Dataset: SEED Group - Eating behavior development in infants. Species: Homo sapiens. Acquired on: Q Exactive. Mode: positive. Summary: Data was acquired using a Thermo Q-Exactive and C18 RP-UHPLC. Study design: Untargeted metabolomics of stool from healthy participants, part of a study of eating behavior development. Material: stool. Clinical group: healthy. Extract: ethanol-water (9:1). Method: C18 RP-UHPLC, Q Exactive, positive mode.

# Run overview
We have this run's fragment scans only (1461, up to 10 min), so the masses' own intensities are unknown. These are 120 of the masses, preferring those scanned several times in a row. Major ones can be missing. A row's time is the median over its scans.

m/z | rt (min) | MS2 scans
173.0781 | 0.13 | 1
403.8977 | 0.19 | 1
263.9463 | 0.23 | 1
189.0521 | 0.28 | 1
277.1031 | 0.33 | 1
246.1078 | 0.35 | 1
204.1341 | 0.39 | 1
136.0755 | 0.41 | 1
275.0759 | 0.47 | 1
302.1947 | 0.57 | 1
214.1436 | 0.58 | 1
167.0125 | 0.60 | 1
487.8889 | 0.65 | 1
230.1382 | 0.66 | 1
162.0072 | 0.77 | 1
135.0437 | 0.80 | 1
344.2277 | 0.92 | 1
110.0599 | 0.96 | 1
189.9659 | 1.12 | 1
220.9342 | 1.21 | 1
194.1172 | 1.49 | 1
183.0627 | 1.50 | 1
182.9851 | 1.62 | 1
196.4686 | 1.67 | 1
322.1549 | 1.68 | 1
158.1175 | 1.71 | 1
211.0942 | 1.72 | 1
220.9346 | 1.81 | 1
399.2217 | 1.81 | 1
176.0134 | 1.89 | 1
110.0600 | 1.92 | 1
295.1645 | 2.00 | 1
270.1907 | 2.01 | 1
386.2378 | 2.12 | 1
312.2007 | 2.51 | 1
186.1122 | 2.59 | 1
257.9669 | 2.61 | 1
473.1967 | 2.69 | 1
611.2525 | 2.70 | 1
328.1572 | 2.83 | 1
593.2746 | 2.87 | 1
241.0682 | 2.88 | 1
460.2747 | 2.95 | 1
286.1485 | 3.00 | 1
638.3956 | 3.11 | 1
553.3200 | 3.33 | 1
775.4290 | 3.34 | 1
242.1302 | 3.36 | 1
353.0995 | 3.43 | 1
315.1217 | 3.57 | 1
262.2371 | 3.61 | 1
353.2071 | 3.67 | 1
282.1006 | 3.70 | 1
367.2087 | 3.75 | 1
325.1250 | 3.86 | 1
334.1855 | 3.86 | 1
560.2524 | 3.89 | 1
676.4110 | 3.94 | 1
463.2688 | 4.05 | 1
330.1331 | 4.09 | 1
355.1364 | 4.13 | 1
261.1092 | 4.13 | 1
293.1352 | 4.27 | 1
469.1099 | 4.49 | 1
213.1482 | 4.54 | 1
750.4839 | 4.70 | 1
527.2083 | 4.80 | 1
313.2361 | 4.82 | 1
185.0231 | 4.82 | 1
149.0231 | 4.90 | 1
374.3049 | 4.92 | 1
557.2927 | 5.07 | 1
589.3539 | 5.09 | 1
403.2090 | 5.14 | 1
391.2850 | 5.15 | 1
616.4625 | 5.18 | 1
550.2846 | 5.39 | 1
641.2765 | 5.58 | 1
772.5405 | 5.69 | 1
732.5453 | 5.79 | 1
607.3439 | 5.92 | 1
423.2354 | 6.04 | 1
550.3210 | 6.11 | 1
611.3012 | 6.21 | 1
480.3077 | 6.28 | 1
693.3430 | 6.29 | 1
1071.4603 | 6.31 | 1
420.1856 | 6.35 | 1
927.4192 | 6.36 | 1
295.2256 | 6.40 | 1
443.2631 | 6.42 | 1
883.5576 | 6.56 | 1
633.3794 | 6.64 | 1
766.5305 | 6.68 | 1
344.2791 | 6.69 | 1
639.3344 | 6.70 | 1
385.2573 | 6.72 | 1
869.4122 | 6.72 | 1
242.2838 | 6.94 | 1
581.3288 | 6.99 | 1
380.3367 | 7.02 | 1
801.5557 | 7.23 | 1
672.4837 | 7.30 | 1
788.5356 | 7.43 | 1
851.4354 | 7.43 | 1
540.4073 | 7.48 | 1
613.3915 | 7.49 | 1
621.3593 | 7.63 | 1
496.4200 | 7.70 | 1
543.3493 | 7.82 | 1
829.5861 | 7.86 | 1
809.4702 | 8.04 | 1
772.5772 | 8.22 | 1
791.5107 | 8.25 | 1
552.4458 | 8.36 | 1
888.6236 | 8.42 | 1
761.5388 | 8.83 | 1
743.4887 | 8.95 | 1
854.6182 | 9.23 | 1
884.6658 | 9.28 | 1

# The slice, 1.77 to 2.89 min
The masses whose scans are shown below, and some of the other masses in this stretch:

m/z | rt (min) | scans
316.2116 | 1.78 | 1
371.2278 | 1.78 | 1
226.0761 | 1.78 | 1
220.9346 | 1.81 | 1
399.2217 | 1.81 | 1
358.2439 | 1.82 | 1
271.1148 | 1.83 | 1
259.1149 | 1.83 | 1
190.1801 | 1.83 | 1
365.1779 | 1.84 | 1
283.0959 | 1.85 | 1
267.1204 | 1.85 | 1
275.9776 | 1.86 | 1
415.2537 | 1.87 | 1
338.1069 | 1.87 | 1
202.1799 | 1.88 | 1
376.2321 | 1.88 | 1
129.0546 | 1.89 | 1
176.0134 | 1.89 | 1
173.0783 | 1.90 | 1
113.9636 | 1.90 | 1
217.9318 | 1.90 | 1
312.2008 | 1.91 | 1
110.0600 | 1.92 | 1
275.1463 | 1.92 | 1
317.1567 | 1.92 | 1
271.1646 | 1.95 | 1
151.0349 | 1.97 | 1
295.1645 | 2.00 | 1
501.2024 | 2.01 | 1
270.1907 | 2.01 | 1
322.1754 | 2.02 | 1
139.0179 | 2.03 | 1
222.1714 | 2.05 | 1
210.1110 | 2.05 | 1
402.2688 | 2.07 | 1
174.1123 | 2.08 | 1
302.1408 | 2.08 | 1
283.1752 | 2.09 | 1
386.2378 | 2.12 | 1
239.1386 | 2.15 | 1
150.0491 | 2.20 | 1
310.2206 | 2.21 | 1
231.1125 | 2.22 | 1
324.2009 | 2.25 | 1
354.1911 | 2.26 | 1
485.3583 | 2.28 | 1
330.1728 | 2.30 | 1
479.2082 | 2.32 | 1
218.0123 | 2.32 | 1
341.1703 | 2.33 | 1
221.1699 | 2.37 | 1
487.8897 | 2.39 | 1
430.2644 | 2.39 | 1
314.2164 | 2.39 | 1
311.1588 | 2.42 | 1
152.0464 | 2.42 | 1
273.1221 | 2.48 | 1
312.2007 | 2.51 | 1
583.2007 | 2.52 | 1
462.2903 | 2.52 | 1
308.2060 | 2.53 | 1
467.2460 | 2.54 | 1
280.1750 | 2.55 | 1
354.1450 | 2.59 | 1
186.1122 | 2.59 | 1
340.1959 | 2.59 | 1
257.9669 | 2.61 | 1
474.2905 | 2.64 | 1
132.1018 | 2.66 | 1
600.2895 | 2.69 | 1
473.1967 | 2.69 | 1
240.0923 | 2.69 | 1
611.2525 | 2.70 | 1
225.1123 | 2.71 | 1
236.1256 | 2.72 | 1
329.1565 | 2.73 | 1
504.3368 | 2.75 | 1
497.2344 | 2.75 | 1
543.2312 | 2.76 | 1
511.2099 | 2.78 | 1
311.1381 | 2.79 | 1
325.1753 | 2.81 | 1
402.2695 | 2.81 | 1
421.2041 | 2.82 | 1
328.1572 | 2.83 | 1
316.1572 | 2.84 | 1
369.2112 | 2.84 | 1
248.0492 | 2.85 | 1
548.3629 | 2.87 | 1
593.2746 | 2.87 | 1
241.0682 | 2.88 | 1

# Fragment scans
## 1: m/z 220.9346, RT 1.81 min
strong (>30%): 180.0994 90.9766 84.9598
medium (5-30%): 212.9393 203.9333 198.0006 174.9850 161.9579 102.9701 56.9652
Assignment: Likely inorganic or metal-containing ion. Confidence 0.80.

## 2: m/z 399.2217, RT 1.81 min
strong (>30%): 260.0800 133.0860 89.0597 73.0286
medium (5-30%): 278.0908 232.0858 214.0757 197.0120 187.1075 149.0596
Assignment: Best ion formula, uncertain: C17H35O10+. Confidence 0.50.
Ranked candidates for C17H34O10 [M+H]+: O=C(O)CCOCCOCCOCCOCCOCCOCCOCCO (13%); none of these (87%)
Fragment ions: 149.0596: C9H9O2+; 89.0597: C4H9O2+; 73.0286: C3H5O2+

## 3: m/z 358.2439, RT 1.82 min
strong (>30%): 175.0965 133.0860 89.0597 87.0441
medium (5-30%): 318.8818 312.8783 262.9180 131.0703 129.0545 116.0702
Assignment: Low-mass fragments fit 131.0703 C6H11O3+, 129.0545 C6H9O3+, 116.0702 C5H10NO2+, 89.0597 C4H9O2+, 87.0441 C4H7O2+. Commonly read as 89.0597 (polyethylene glycol unit), though other structures fit. No formula scored well. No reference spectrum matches.

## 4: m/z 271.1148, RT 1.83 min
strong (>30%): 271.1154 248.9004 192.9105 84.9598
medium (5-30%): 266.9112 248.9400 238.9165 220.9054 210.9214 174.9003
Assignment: Likely inorganic or metal-containing ion. Confidence 0.80.

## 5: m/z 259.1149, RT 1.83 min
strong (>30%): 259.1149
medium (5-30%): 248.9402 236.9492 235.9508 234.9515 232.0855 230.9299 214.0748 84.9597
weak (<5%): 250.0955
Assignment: Likely inorganic or metal-containing ion. A better scan would help confirm this. Confidence 0.78.

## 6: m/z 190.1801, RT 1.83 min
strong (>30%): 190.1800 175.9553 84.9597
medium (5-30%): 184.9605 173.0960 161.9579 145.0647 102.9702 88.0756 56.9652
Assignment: C10H24NO2+; most likely C10H20O2 as [M+NH4]+. No structure assigned. Some main peaks are unassigned, so the spectrum may be mixed.

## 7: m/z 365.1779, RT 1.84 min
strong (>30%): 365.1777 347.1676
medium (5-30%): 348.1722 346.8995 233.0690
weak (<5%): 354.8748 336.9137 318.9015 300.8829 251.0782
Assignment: Best ion formula, uncertain: C15H26N4NaO5+. This ion alone may not settle the call. Confidence 0.58.
Fragment ions: 365.1777: C15H26N4NaO5+ (precursor); 347.1676: C15H24N4NaO4+ (H2O lost)

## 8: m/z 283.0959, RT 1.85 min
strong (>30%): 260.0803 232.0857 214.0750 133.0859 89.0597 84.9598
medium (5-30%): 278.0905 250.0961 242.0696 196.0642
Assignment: Low-mass fragments fit 89.0597 C4H9O2+. Commonly read as 89.0597 (polyethylene glycol unit), though other structures fit. No formula scored well. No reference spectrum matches.

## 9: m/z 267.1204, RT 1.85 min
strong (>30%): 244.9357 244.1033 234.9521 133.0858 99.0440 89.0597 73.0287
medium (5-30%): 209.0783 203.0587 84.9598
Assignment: Low-mass fragments fit 99.0440 C5H7O2+, 89.0597 C4H9O2+, 73.0287 C3H5O2+. Commonly read as 89.0597 (polyethylene glycol unit), though other structures fit. No formula scored well. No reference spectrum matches.

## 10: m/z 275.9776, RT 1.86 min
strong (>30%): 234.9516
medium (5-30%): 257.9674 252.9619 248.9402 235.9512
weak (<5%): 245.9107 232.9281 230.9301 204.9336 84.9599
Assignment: Likely inorganic or metal-containing ion. Confidence 0.80.

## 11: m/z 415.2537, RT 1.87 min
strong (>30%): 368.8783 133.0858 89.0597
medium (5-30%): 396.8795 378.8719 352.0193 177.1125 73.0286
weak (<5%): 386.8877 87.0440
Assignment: Likely Nonaethylene glycol, OCCOCCOCCOCCOCCOCCOCCOCCOCCO or a close isomer (C18H38O10, [M+H]+). Confidence 0.77.
Ranked candidates for C18H38O10 [M+H]+: Nonaethylene glycol, OCCOCCOCCOCCOCCOCCOCCOCCOCCO (42%); none of these (58%)
Fragment ions: 177.1125: C8H17O4+; 89.0597: C4H9O2+; 87.0440: C4H7O2+; 73.0286: C3H5O2+

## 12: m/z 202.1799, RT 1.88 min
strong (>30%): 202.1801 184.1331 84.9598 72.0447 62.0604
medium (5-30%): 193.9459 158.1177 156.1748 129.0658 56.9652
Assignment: C11H24NO2+; most likely C11H23NO2 as [M+H]+. No structure assigned.

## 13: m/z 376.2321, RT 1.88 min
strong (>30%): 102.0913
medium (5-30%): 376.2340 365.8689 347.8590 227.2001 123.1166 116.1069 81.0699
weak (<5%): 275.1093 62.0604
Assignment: Best ion formula, uncertain: C18H34NO7+. Confidence 0.58.
Fragment ions: 376.2340: C18H34NO7+ (precursor); 227.2001: C14H27O2+; 123.1166: C9H15+; 116.1069: C6H14NO+; 102.0913: C5H12NO+; 81.0699: C6H9+

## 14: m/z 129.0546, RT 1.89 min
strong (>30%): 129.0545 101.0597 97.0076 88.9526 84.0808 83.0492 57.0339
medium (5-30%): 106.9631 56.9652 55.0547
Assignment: Mass differences fit CO to 101.0597, CH2O2 to 83.0492, C2H2O3 to 55.0547. Low-mass fragments fit 101.0597 C5H9O2+, 83.0492 C5H7O+, 57.0339 C3H5O+, 55.0547 C4H7+. No formula scored well. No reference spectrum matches.

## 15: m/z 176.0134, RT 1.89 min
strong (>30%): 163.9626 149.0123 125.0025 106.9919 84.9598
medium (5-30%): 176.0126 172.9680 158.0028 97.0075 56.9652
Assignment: Probably not a sample metabolite as such: calcium adduct ion, CaC6H6N3O+. Confidence 0.83.

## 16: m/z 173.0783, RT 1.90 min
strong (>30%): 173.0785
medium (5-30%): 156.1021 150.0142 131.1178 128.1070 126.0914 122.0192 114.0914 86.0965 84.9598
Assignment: No formula scored well. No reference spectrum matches.

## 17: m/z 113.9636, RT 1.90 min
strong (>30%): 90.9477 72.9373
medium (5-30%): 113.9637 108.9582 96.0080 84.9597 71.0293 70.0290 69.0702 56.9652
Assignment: Probably not a sample metabolite as such: iron adduct ion, FeC2H4NO+. Confidence 0.97.

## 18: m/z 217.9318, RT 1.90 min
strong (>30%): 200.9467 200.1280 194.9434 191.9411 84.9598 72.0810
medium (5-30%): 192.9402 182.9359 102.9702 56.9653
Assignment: Likely inorganic or metal-containing ion. Confidence 0.80.

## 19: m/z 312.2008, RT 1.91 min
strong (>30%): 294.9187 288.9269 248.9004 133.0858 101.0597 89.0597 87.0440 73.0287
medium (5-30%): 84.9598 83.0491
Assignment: Best ion formula, uncertain: C13H30NO7+.

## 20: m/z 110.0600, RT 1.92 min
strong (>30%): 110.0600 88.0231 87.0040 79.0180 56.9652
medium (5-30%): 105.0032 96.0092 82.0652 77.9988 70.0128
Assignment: Best ion formula, uncertain: C6H8NO+. May be an in-source fragment. Some main peaks are unassigned, so the spectrum may be mixed.

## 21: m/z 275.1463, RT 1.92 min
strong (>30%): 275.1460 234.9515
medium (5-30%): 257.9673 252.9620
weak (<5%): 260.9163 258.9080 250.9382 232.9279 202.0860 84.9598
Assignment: Composition C11H24NaO6+; not identified further. This ion alone may not settle the call. Some main peaks are unassigned, so the spectrum may be mixed.

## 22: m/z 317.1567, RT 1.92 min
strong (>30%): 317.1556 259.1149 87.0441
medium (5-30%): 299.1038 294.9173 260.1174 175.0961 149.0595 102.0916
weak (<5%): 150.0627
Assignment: C13H26NaO7+; most likely C13H26O7 as [M+Na]+. No structure assigned. This ion alone may not settle the call. Confidence 0.85.
Fragment ions: 317.1556: C13H26NaO7+ (precursor); 259.1149: C10H20NaO6+ (C3H6O lost); 175.0961: C8H15O4+; 149.0595: C9H9O2+; 87.0441: C4H7O2+

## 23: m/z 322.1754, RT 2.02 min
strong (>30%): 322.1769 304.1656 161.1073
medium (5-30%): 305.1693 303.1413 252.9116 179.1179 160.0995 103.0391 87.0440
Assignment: Best ion formula, uncertain: C16H24N3O4+. This ion alone may not settle the call. Confidence 0.67.
Fragment ions: 322.1769: C16H24N3O4+ (precursor); 304.1656: C16H22N3O3+ (H2O lost); 179.1179: C10H15N2O+; 161.1073: C10H13N2+; 103.0391: C4H7O3+; 87.0440: C4H7O2+

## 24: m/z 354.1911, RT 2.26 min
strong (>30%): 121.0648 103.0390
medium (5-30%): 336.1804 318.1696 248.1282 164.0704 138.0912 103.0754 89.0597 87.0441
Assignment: C18H28NO6+; most likely C18H27NO6 as [M+H]+. No structure assigned. Confidence 0.96.
Fragment ions: 336.1804: C18H26NO5+ (H2O lost); 318.1696: C18H24NO4+ (2 H2O lost); 248.1282: C14H18NO3+; 164.0704: C9H10NO2+; 138.0912: C8H12NO+; 121.0648: C8H9O+; 103.0754: C5H11O2+; 103.0390: C4H7O3+; 89.0597: C4H9O2+; 87.0441: C4H7O2+

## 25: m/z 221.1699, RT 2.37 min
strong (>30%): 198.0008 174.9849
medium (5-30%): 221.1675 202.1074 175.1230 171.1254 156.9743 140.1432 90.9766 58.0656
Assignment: Low-mass fragments fit 58.0656 C3H8N+. No formula scored well. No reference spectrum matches.

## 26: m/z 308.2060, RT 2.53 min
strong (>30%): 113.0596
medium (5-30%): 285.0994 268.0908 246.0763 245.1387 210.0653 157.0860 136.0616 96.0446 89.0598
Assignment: Best ion formula, uncertain: C14H30NO6+. Confidence 0.58.
Fragment ions: 245.1387: C12H21O5+; 157.0860: C8H13O3+; 113.0596: C6H9O2+; 96.0446: C5H6NO+; 89.0598: C4H9O2+

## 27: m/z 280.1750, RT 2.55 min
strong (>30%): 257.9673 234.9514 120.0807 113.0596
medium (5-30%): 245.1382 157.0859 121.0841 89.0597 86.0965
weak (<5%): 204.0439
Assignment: Composition C12H26NO6+; not identified further. Confidence 0.96.
Fragment ions: 245.1382: C12H21O5+ (H2O + NH3 lost); 113.0596: C6H9O2+; 89.0597: C4H9O2+

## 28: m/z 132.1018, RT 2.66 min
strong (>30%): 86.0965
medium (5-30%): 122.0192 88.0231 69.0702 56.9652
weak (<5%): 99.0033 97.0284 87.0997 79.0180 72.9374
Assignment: [M+H]+ of C6H13NO2; a weak lead is Leucine, CC(C)CC(N)C(=O)O or something close to it. Confidence 0.50.
Fragment ions: 86.0965: C5H12N+ (CH2O2 lost); 69.0702: C5H9+ (CH5NO2 lost)

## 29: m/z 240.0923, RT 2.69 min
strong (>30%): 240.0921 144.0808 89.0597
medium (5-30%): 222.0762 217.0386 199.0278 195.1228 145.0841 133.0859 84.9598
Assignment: No formula scored well. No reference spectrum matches.

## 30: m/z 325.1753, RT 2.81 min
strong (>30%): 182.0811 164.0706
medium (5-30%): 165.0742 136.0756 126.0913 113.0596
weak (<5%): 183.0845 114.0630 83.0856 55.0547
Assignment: Composition C16H25N2O5+; not identified further. A better scan would help confirm this. Confidence 0.94.
Fragment ions: 182.0811: C9H12NO3+; 164.0706: C9H10NO2+; 136.0756: C8H10NO+; 126.0913: C7H12NO+; 113.0596: C6H9O2+; 83.0856: C6H11+

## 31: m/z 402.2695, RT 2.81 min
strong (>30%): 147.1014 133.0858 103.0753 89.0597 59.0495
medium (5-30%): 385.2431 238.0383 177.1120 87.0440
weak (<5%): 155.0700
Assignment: [M+NH4]+ of C17H36O9; best candidate, uncertain: COCCOCCOCCOCCOCCOCCOCCOCCO. Confidence 0.69.
Ranked candidates for C17H36O9 [M+NH4]+: COCCOCCOCCOCCOCCOCCOCCOCCO (69%); none of these (31%)
Fragment ions: 385.2431: C17H37O9+ (NH3 lost); 177.1120: C8H17O4+; 147.1014: C7H15O3+; 103.0753: C5H11O2+; 89.0597: C4H9O2+; 87.0440: C4H7O2+; 59.0495: C3H7O+

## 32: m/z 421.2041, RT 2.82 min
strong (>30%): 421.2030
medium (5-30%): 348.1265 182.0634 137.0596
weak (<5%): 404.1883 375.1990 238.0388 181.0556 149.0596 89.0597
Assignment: Best ion formula, uncertain: C17H34NaO10+. This ion alone may not settle the call.

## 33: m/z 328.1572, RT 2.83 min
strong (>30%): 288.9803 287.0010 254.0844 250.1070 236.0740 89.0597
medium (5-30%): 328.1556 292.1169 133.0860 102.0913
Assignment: Best ion formula, uncertain: C16H26NO4S+. Confidence 0.59.
Fragment ions: 328.1556: C16H26NO4S+ (precursor); 254.0844: C12H16NO3S+ (C4H10O lost); 250.1070: C13H16NO4+; 102.0913: C5H12NO+

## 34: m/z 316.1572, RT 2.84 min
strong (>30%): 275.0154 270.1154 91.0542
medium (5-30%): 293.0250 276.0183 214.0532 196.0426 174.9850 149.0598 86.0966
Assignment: Mass differences fit C2H6O to 270.1154. Low-mass fragments fit 91.0542 C7H7+, 86.0966 C5H12N+. Commonly read as 91.0542 (benzyl or tropylium), though other structures fit. No formula scored well. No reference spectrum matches.

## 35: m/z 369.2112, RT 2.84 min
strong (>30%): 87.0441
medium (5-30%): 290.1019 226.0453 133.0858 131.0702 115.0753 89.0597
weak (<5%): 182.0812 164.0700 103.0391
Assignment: C16H33O9+; most likely C16H32O9 as [M+H]+. No structure assigned. Confidence 0.96.
Ranked candidates for C16H32O9 [M+H]+: CC(=O)OCCOCCOCCOCCOCCOCCOCCO (in silico) (13%); OCCOCCOCCOC=COCCOCCOCCOCCO (in silico) (3%); none of these (84%)
Fragment ions: 131.0702: C6H11O3+; 115.0753: C6H11O2+; 89.0597: C4H9O2+; 87.0441: C4H7O2+

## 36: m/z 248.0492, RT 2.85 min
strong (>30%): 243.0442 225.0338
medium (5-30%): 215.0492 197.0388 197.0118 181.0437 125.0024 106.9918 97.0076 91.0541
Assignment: Low-mass fragments fit 91.0541 C7H7+. Commonly read as 91.0541 (benzyl or tropylium), though other structures fit. No formula scored well. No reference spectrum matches.

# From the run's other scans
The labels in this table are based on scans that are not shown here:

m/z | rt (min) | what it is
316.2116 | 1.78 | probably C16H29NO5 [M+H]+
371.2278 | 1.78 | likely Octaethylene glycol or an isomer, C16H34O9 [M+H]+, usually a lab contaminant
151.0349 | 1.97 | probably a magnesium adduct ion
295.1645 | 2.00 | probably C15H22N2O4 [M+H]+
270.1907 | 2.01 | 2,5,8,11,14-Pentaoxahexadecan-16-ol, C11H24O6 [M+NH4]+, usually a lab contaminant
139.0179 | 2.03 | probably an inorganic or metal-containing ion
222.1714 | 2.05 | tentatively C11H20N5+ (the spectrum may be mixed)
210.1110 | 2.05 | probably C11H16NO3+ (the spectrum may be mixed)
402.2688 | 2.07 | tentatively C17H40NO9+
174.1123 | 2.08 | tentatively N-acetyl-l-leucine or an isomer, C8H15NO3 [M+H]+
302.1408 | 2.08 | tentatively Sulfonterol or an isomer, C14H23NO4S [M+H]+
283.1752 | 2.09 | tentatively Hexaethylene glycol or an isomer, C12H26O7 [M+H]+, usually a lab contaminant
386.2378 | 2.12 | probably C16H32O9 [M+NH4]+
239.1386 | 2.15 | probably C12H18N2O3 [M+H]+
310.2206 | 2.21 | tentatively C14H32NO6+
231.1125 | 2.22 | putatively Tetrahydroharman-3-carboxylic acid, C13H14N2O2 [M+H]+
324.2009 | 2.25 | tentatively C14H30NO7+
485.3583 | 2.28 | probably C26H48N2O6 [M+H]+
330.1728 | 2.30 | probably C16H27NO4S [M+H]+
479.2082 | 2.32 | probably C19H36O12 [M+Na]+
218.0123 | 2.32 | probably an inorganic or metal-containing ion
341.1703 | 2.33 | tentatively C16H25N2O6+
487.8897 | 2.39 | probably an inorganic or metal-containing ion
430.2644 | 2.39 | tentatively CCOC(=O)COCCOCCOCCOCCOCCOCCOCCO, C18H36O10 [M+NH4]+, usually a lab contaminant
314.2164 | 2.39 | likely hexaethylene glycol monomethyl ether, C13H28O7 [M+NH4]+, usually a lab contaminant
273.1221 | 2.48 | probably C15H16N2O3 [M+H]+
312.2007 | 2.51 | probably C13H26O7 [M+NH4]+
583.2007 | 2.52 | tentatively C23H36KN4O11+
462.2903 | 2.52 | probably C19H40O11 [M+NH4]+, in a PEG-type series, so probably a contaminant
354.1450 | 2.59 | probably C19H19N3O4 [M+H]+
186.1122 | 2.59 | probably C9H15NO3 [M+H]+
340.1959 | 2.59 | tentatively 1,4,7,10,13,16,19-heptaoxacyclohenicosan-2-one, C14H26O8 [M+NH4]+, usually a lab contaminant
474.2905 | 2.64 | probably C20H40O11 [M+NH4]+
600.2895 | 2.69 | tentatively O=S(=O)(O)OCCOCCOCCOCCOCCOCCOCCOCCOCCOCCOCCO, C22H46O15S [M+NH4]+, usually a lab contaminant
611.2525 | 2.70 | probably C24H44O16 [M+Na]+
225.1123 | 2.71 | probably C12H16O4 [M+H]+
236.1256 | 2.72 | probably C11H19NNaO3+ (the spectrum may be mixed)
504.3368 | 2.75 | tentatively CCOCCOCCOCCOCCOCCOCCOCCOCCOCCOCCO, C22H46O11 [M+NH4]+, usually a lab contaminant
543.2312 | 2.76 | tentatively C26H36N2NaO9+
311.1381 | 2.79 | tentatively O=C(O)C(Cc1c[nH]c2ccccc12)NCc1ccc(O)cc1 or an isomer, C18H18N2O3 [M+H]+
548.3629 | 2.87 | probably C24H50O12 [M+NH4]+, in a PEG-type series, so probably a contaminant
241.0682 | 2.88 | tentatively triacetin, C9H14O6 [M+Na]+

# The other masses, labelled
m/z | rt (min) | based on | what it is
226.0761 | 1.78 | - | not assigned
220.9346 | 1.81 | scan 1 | probably an inorganic or metal-containing ion
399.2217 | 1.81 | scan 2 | tentatively C17H35O10+
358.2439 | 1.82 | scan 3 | not assigned
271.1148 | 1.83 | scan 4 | probably an inorganic or metal-containing ion
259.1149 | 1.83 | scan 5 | probably an inorganic or metal-containing ion
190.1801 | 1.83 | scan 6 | probably C10H20O2 [M+NH4]+ (the spectrum may be mixed)
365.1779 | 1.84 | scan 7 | tentatively C15H26N4NaO5+
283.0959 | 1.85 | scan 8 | not assigned
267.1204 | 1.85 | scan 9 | not assigned
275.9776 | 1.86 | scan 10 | probably an inorganic or metal-containing ion
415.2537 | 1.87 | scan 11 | likely Nonaethylene glycol or an isomer, C18H38O10 [M+H]+, usually a lab contaminant
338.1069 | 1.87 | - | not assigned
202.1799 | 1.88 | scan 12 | probably C11H23NO2 [M+H]+
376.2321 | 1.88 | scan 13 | tentatively C18H34NO7+
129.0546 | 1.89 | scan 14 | not assigned
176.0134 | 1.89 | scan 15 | probably a calcium adduct ion
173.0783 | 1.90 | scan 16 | not assigned
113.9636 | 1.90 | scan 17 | probably an iron adduct ion
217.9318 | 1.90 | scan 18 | probably an inorganic or metal-containing ion
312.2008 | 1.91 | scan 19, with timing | probably [M+NH4]+ of the molecule that gives 317.1567 (C13H26O7)
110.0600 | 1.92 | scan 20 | tentatively C6H8NO+ (the spectrum may be mixed)
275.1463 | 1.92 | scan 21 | probably C11H24NaO6+ (the spectrum may be mixed)
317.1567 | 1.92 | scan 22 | probably C13H26O7 [M+Na]+
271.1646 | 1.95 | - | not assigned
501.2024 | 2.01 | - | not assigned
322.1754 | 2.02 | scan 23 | tentatively C16H24N3O4+
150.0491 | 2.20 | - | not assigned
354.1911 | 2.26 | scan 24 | probably C18H27NO6 [M+H]+
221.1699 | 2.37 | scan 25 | not assigned
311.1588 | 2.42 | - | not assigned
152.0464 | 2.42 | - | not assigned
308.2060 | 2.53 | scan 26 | tentatively C14H30NO6+
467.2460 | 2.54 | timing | probably [M+Na]+ of the molecule that gives 462.2903 (C19H40O11), in a PEG-type series, so probably a contaminant
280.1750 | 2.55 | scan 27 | C12H26NO6+
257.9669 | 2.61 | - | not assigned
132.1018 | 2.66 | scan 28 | tentatively Leucine or an isomer, C6H13NO2 [M+H]+
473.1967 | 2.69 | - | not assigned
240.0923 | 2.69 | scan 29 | not assigned
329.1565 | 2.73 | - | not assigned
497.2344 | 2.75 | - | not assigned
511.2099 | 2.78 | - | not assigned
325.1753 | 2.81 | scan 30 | probably C16H25N2O5+
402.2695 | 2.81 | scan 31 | tentatively COCCOCCOCCOCCOCCOCCOCCOCCO, C17H36O9 [M+NH4]+, usually a lab contaminant
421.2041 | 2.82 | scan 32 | tentatively C17H34NaO10+
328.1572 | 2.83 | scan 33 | tentatively C16H26NO4S+
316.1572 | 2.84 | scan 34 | not assigned
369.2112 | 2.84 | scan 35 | probably C16H32O9 [M+H]+
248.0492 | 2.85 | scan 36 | not assigned
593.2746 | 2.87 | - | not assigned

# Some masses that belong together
- At 1.92 min, 2 masses probably come from one molecule, C13H26O7: 317.1567 [M+Na]+ and 312.2008 [M+NH4]+.
- At 2.52 min, 2 masses probably come from one molecule, C19H40O11, in a PEG-type series, so probably a contaminant: 462.2903 [M+NH4]+ and 467.2460 [M+Na]+.